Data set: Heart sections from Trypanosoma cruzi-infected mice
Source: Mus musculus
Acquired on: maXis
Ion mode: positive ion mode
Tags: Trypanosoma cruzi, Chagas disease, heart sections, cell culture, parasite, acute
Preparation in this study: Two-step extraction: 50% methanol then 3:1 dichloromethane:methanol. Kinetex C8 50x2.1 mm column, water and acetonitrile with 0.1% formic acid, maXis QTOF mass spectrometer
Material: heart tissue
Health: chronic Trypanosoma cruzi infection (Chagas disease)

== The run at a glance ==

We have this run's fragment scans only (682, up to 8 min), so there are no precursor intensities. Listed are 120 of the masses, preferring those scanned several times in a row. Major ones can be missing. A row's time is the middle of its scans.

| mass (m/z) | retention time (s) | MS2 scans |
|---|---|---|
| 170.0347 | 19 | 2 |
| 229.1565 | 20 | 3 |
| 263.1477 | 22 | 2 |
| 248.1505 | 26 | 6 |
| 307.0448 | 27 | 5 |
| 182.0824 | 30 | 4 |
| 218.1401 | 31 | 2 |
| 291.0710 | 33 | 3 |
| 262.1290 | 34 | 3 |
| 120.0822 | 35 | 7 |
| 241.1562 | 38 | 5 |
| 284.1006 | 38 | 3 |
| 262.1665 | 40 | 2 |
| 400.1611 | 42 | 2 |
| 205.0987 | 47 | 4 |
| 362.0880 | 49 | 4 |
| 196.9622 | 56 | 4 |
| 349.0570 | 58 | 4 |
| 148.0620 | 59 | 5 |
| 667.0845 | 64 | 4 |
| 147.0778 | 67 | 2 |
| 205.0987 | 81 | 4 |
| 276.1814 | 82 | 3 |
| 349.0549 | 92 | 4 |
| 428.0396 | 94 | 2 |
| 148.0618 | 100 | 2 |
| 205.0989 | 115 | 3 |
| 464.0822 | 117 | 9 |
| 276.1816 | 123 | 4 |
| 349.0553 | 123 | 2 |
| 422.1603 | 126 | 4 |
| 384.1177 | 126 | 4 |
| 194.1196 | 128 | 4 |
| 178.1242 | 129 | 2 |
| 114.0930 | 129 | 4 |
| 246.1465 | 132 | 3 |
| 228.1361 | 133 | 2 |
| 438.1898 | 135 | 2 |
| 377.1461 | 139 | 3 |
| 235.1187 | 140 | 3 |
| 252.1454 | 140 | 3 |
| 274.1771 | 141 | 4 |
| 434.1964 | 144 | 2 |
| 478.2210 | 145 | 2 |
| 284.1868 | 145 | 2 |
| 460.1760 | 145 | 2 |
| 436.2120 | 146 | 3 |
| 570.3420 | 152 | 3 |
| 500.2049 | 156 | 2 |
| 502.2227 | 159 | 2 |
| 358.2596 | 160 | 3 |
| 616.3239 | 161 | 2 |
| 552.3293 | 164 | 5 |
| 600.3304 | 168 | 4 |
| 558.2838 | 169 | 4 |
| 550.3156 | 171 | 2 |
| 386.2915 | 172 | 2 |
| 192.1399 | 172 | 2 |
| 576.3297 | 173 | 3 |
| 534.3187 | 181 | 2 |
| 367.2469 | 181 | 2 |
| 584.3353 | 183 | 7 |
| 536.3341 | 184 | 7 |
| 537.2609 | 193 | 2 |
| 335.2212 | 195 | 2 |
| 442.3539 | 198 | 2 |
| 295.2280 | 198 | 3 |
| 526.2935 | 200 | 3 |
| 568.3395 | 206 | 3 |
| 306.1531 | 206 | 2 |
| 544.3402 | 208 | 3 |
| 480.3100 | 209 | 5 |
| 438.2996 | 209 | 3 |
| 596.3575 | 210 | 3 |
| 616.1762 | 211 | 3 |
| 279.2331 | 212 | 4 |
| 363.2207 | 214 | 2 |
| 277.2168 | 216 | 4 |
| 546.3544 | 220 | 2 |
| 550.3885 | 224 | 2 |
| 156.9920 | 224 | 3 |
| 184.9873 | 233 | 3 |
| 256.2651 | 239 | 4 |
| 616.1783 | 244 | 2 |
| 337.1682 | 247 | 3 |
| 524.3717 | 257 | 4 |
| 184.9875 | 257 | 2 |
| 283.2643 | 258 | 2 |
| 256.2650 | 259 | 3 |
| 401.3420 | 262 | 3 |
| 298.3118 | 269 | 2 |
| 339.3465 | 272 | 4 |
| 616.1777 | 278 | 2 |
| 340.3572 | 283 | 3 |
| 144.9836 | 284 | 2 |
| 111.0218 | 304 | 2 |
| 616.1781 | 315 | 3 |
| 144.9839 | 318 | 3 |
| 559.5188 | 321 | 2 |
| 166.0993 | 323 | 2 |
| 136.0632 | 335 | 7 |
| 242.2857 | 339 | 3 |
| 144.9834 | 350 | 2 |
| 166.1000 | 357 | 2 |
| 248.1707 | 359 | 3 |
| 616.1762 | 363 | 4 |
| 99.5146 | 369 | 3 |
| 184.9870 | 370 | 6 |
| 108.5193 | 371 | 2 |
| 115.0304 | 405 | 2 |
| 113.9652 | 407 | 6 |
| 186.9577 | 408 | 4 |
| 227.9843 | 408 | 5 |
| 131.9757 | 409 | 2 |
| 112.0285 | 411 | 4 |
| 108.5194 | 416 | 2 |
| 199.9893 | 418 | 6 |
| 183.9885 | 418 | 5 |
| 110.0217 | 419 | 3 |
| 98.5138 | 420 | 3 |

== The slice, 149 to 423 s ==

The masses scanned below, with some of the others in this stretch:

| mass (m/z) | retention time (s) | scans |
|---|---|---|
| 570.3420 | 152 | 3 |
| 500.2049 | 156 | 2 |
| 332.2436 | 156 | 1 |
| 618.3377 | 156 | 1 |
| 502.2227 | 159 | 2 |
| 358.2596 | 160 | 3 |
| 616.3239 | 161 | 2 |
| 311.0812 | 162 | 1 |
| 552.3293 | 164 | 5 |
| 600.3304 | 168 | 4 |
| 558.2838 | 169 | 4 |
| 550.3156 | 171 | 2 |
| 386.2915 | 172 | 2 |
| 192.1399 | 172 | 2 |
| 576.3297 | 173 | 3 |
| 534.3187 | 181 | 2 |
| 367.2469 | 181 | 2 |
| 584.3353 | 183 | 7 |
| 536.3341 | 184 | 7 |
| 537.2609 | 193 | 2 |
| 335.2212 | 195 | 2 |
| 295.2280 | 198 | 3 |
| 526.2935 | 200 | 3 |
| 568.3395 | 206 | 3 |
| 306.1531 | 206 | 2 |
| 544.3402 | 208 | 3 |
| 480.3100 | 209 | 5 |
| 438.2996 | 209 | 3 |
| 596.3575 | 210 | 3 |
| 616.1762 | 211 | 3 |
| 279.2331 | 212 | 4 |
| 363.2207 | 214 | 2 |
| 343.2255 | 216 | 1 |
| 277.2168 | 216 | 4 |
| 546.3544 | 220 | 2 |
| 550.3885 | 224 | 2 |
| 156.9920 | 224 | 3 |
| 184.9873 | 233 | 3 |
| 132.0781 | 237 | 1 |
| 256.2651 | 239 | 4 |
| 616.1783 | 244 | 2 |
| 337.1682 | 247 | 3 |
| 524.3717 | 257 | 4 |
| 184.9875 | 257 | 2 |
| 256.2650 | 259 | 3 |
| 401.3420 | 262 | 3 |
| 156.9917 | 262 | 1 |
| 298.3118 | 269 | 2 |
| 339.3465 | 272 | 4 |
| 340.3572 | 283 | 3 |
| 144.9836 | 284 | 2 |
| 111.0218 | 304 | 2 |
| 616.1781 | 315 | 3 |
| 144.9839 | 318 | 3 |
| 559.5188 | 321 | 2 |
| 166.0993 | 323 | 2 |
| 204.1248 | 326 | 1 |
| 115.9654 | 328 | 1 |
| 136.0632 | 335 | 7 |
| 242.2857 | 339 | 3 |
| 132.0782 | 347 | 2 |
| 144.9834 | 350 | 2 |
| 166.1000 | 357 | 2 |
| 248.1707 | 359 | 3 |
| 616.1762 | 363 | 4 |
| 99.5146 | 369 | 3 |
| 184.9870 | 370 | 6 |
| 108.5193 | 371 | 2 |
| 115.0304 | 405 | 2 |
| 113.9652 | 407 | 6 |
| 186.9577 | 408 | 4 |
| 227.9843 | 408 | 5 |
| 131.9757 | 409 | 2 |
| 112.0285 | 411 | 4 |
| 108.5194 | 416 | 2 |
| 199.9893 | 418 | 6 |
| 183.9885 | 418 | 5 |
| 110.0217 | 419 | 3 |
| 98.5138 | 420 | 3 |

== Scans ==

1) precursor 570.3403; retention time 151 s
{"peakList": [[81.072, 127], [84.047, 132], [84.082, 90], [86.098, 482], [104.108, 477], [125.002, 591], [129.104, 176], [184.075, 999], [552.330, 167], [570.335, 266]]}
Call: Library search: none. No formula scored well. Losses from the precursor: H2O to 552.330. Low-mass fragments fit 129.104 C6H13N2O+, 104.108 C5H14NO+, 86.098 C5H12N+, 84.082 C5H10N+, 81.072 C6H9+. Commonly read as 104.108 (choline), though other structures fit.

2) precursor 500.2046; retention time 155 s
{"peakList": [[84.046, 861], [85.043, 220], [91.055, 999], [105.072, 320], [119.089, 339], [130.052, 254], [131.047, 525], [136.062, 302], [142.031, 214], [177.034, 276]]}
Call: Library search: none. No formula scored well. Low-mass fragments fit 84.046 C4H6NO+. Commonly read as 84.046 (glutamate or glutamine fragment), though other structures fit.

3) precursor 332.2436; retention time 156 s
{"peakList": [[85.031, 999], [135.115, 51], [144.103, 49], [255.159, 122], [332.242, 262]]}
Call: Ion formula probably C17H34NO5+. This scan alone may not settle the call. Much of the strong signal is not assigned to this ion.

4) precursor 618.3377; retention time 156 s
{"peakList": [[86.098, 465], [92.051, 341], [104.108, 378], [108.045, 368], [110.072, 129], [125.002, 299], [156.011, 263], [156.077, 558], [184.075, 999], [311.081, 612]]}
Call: Tentatively the lipid PC 22:4;O2 (C30H52NO10P, [M+H]+). (p = 0.62).
Peak assignments:
  86.098 = C5H12N+
  92.051 = C6H6N+
  104.108 = C5H14NO+
  108.045 = C6H6NO+
  156.077 = C4H15NO3P+
  311.081 = C18H16O3P+

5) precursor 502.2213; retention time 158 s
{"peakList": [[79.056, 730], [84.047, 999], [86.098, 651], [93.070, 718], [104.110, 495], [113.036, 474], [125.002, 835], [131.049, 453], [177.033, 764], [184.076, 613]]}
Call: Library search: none. No formula scored well. Low-mass fragments fit 79.056 C6H7+.

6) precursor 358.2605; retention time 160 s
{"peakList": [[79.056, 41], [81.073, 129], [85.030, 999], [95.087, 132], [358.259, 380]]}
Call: Lipid: CAR 12:1;O (C19H35NO5, [M+H]+).
Peak assignments:
  79.056 = C6H7+
  85.030 = C4H5O2+
  95.087 = C7H11+
  358.259 = precursor

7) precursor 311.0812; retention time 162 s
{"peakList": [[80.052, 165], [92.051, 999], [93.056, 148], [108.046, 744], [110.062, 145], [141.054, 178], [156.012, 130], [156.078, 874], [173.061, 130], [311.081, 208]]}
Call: [M+H]+ of C12H14N4O4S. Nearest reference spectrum Sulfadimethoxine, c1cc(N)ccc1S(=O)(=O)Nc1cc(OC)nc(OC)n1; the fit is partial, so an isomer is as likely. Class: Benzenoids > Benzene and substituted derivatives.
Peak assignments:
  92.051 = C6H6N+
  108.046 = C6H6NO+
  141.054 = C7H9O3+
  156.012 = C6H6NO2S+
  156.078 = C6H10N3O2+
  311.081 = precursor

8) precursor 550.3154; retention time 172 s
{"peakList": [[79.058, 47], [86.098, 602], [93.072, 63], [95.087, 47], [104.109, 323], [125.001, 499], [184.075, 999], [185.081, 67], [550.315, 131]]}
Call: The ion is C26H49NO9P+. (p = 0.93). Likely class: Glycerophospholipids.
Peak assignments:
  86.098 = C5H12N+
  95.087 = C7H11+
  125.001 = C2H6O4P+
  550.315 = precursor

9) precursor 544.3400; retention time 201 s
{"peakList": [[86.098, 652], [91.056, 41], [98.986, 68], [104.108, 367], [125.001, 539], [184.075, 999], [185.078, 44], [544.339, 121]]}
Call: LPC 20:4, C28H50NO7P, [M+H]+; lysophosphatidylcholine by its class-specific fragments.
Peak assignments:
  86.098 = C5H12N+
  98.986 = H4O4P+
  104.108 = C5H14NO+
  125.001 = C2H6O4P+
  544.339 = precursor

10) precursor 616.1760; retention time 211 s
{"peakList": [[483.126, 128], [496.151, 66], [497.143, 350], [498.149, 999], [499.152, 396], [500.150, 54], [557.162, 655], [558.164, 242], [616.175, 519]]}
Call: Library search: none. Candidate ion formulas, none certain: C22H34NO19+ 0.08.

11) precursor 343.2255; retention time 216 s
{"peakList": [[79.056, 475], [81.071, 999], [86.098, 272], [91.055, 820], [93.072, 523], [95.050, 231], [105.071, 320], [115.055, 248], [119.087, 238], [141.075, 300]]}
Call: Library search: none. No formula scored well. Low-mass fragments fit 86.098 C5H12N+, 81.071 C6H9+, 79.056 C6H7+. Commonly read as 86.098 (leucine or isoleucine immonium), though other structures fit.

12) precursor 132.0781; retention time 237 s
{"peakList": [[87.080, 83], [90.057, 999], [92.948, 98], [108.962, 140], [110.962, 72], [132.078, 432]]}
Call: Tentatively Creatine, CN(CC(=O)O)C(=N)N (C4H9N3O2, [M+H]+). Much of the strong signal is not assigned to this ion.

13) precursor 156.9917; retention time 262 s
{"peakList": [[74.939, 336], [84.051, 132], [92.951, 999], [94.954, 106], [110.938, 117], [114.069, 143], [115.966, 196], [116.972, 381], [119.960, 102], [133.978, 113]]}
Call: Likely inorganic or metal-containing ion. (p = 0.80)

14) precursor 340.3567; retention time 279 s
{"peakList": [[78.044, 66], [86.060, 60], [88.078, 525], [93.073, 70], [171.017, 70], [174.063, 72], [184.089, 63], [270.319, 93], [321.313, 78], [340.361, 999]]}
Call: The ion is C22H46NO+. This scan alone may not settle the call.

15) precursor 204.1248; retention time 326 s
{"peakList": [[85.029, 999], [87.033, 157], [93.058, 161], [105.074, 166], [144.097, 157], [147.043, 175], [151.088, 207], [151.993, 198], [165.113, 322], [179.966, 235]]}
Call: The ion is C9H18NO4+. This scan alone may not settle the call.

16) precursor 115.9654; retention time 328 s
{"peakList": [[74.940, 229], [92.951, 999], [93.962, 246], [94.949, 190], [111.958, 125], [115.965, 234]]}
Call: Likely inorganic or metal-containing ion. This scan alone may not settle the call. (p = 0.68)

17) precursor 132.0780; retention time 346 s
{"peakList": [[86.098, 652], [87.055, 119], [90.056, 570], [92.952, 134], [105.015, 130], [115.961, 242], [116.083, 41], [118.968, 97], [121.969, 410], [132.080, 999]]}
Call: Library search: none. No formula scored well. Losses from the precursor: CH3NO to 87.055. Low-mass fragments fit 90.056 C3H8NO2+, 87.055 C3H7N2O+.

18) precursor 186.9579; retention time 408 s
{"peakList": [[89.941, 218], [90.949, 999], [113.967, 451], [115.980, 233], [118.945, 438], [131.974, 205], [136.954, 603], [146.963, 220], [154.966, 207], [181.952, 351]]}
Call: Likely inorganic or metal-containing ion. (p = 0.80)

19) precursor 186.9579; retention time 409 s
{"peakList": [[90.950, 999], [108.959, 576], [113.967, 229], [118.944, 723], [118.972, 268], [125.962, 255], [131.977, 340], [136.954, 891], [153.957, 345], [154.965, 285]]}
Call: Likely inorganic or metal-containing ion. (p = 0.80)

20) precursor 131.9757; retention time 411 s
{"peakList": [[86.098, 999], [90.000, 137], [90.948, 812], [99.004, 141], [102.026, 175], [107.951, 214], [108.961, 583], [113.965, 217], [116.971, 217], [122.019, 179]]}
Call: Likely inorganic or metal-containing ion. (p = 0.80)

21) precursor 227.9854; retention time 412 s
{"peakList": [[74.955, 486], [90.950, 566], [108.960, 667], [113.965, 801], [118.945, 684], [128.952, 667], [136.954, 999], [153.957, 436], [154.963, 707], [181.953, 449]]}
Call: Likely inorganic or metal-containing ion. This scan alone may not settle the call. (p = 0.78)

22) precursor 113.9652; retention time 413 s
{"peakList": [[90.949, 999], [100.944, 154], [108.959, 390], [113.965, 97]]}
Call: Reads as iron adduct ion (FeC2H4NO+). (p = 0.96)

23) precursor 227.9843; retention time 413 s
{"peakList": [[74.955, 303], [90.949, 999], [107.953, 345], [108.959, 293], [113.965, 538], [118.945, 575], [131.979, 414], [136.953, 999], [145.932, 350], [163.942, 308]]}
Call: Likely inorganic or metal-containing ion. (p = 0.80)

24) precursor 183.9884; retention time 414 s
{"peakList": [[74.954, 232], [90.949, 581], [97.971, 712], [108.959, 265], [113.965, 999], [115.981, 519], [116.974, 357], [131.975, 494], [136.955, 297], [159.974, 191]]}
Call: Likely inorganic or metal-containing ion. (p = 0.80)

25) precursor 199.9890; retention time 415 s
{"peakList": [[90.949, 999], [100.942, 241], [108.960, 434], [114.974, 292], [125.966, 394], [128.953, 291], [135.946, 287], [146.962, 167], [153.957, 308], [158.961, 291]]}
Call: Likely inorganic or metal-containing ion. This scan alone may not settle the call. (p = 0.78)

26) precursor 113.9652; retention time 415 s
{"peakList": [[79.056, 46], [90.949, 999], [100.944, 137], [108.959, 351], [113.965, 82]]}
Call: Reads as iron adduct ion (FeC2H4NO+). (p = 0.96)

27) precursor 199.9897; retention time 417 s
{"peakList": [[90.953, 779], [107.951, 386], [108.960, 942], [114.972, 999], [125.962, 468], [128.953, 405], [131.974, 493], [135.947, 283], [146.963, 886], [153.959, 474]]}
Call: Likely inorganic or metal-containing ion. (p = 0.80)

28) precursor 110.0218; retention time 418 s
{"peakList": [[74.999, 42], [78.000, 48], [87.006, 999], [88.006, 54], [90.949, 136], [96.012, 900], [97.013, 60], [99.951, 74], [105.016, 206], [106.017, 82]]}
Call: Likely inorganic or metal-containing ion. This scan alone may not settle the call. (p = 0.90)

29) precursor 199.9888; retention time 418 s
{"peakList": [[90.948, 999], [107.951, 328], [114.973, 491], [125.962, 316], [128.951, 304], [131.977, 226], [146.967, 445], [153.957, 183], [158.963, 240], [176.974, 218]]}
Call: Likely inorganic or metal-containing ion. This scan alone may not settle the call. (p = 0.78)

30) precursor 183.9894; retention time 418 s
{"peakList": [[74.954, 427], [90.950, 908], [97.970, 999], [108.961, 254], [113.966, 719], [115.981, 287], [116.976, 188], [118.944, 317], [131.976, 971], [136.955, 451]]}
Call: Likely inorganic or metal-containing ion. (p = 0.80)

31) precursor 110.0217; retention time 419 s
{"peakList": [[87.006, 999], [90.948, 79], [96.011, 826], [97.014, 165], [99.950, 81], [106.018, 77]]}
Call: Likely inorganic or metal-containing ion. This scan alone may not settle the call. (p = 0.90)

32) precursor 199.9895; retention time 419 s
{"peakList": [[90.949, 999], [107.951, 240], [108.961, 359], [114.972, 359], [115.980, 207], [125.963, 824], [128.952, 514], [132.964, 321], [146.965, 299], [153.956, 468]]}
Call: Likely inorganic or metal-containing ion. (p = 0.80)

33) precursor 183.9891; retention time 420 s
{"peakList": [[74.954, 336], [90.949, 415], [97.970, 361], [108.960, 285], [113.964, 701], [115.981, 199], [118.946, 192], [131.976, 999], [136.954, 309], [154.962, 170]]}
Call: Likely inorganic or metal-containing ion. (p = 0.80)

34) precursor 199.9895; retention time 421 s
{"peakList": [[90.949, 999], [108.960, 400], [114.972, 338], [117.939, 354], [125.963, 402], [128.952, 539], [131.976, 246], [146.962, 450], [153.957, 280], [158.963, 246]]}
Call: Likely inorganic or metal-containing ion. This scan alone may not settle the call. (p = 0.78)

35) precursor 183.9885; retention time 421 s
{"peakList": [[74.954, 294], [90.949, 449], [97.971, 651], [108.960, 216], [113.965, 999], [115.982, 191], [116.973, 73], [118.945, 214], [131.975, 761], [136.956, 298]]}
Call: Likely inorganic or metal-containing ion. (p = 0.80)

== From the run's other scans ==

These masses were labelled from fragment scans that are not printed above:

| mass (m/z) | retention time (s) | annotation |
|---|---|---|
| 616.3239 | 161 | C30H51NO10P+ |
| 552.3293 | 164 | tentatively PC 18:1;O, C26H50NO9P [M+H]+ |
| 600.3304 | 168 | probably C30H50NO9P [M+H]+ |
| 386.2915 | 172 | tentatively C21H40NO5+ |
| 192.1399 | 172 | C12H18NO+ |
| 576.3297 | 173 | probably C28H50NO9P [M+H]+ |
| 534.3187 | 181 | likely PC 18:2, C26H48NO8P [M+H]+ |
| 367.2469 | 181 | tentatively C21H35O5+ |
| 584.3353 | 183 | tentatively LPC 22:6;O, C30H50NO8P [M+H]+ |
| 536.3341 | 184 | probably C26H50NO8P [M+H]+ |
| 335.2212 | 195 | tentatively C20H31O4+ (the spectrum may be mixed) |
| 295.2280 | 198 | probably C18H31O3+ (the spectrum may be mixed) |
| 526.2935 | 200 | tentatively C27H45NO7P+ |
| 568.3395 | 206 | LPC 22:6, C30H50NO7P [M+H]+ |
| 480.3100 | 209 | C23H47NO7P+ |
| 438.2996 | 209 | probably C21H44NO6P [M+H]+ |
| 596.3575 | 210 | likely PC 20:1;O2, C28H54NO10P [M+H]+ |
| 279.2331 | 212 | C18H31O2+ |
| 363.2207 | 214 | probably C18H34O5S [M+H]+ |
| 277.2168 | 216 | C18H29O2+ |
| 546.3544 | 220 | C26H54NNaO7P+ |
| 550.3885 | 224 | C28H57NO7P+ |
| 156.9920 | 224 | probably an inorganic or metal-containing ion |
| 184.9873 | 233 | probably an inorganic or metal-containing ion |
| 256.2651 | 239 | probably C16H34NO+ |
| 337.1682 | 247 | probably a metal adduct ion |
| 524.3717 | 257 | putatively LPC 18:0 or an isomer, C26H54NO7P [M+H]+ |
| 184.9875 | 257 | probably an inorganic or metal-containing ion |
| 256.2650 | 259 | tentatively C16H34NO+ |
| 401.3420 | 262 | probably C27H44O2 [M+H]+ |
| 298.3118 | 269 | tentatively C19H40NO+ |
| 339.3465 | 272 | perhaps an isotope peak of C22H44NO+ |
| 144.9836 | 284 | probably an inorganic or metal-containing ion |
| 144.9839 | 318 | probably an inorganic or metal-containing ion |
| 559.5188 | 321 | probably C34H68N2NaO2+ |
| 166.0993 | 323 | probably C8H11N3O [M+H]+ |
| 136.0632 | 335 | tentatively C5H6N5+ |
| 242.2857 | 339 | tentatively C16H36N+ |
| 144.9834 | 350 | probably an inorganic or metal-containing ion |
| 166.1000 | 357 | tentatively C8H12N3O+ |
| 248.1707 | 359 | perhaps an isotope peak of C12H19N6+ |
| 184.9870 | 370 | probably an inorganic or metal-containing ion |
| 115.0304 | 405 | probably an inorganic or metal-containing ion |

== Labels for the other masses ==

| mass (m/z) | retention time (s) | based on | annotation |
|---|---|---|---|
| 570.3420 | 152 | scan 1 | unknown |
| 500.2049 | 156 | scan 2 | unknown |
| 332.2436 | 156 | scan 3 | tentatively C17H34NO5+ (the spectrum may be mixed) |
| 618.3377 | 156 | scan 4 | tentatively PC 22:4;O2, C30H52NO10P [M+H]+ |
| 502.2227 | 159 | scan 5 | unknown |
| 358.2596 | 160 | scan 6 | CAR 12:1;O, C19H35NO5 [M+H]+ |
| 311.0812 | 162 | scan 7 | tentatively Sulfadimethoxine or an isomer, C12H14N4O4S [M+H]+, often an added standard |
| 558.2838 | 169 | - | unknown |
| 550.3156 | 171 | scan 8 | C26H49NO9P+ |
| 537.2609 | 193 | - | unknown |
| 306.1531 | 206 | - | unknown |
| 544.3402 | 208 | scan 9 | LPC 20:4, C28H50NO7P [M+H]+ |
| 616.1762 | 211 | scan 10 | unknown |
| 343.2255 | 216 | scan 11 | unknown |
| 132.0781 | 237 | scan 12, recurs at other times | tentatively Creatine, C4H9N3O2 [M+H]+ (the spectrum may be mixed) (perhaps background, or a peak's tail) |
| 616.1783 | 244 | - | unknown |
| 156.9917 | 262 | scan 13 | probably an inorganic or metal-containing ion |
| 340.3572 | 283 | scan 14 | probably C22H46NO+ |
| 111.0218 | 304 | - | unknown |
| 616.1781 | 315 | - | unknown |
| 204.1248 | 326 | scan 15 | probably C9H18NO4+ |
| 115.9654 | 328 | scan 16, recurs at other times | probably an inorganic or metal-containing ion (perhaps background, or a peak's tail) |
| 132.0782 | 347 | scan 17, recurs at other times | unknown (perhaps background, or a peak's tail) |
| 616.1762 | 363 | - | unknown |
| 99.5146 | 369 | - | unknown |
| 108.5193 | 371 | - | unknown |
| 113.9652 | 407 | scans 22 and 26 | probably an iron adduct ion |
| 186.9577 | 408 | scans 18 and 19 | probably an inorganic or metal-containing ion |
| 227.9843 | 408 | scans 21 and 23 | probably an inorganic or metal-containing ion |
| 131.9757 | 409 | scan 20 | probably an inorganic or metal-containing ion |
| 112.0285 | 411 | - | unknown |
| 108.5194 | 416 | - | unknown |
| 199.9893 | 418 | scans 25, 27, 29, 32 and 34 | probably an inorganic or metal-containing ion |
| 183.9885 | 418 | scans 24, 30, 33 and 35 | probably an inorganic or metal-containing ion |
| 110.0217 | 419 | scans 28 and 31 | probably an inorganic or metal-containing ion |
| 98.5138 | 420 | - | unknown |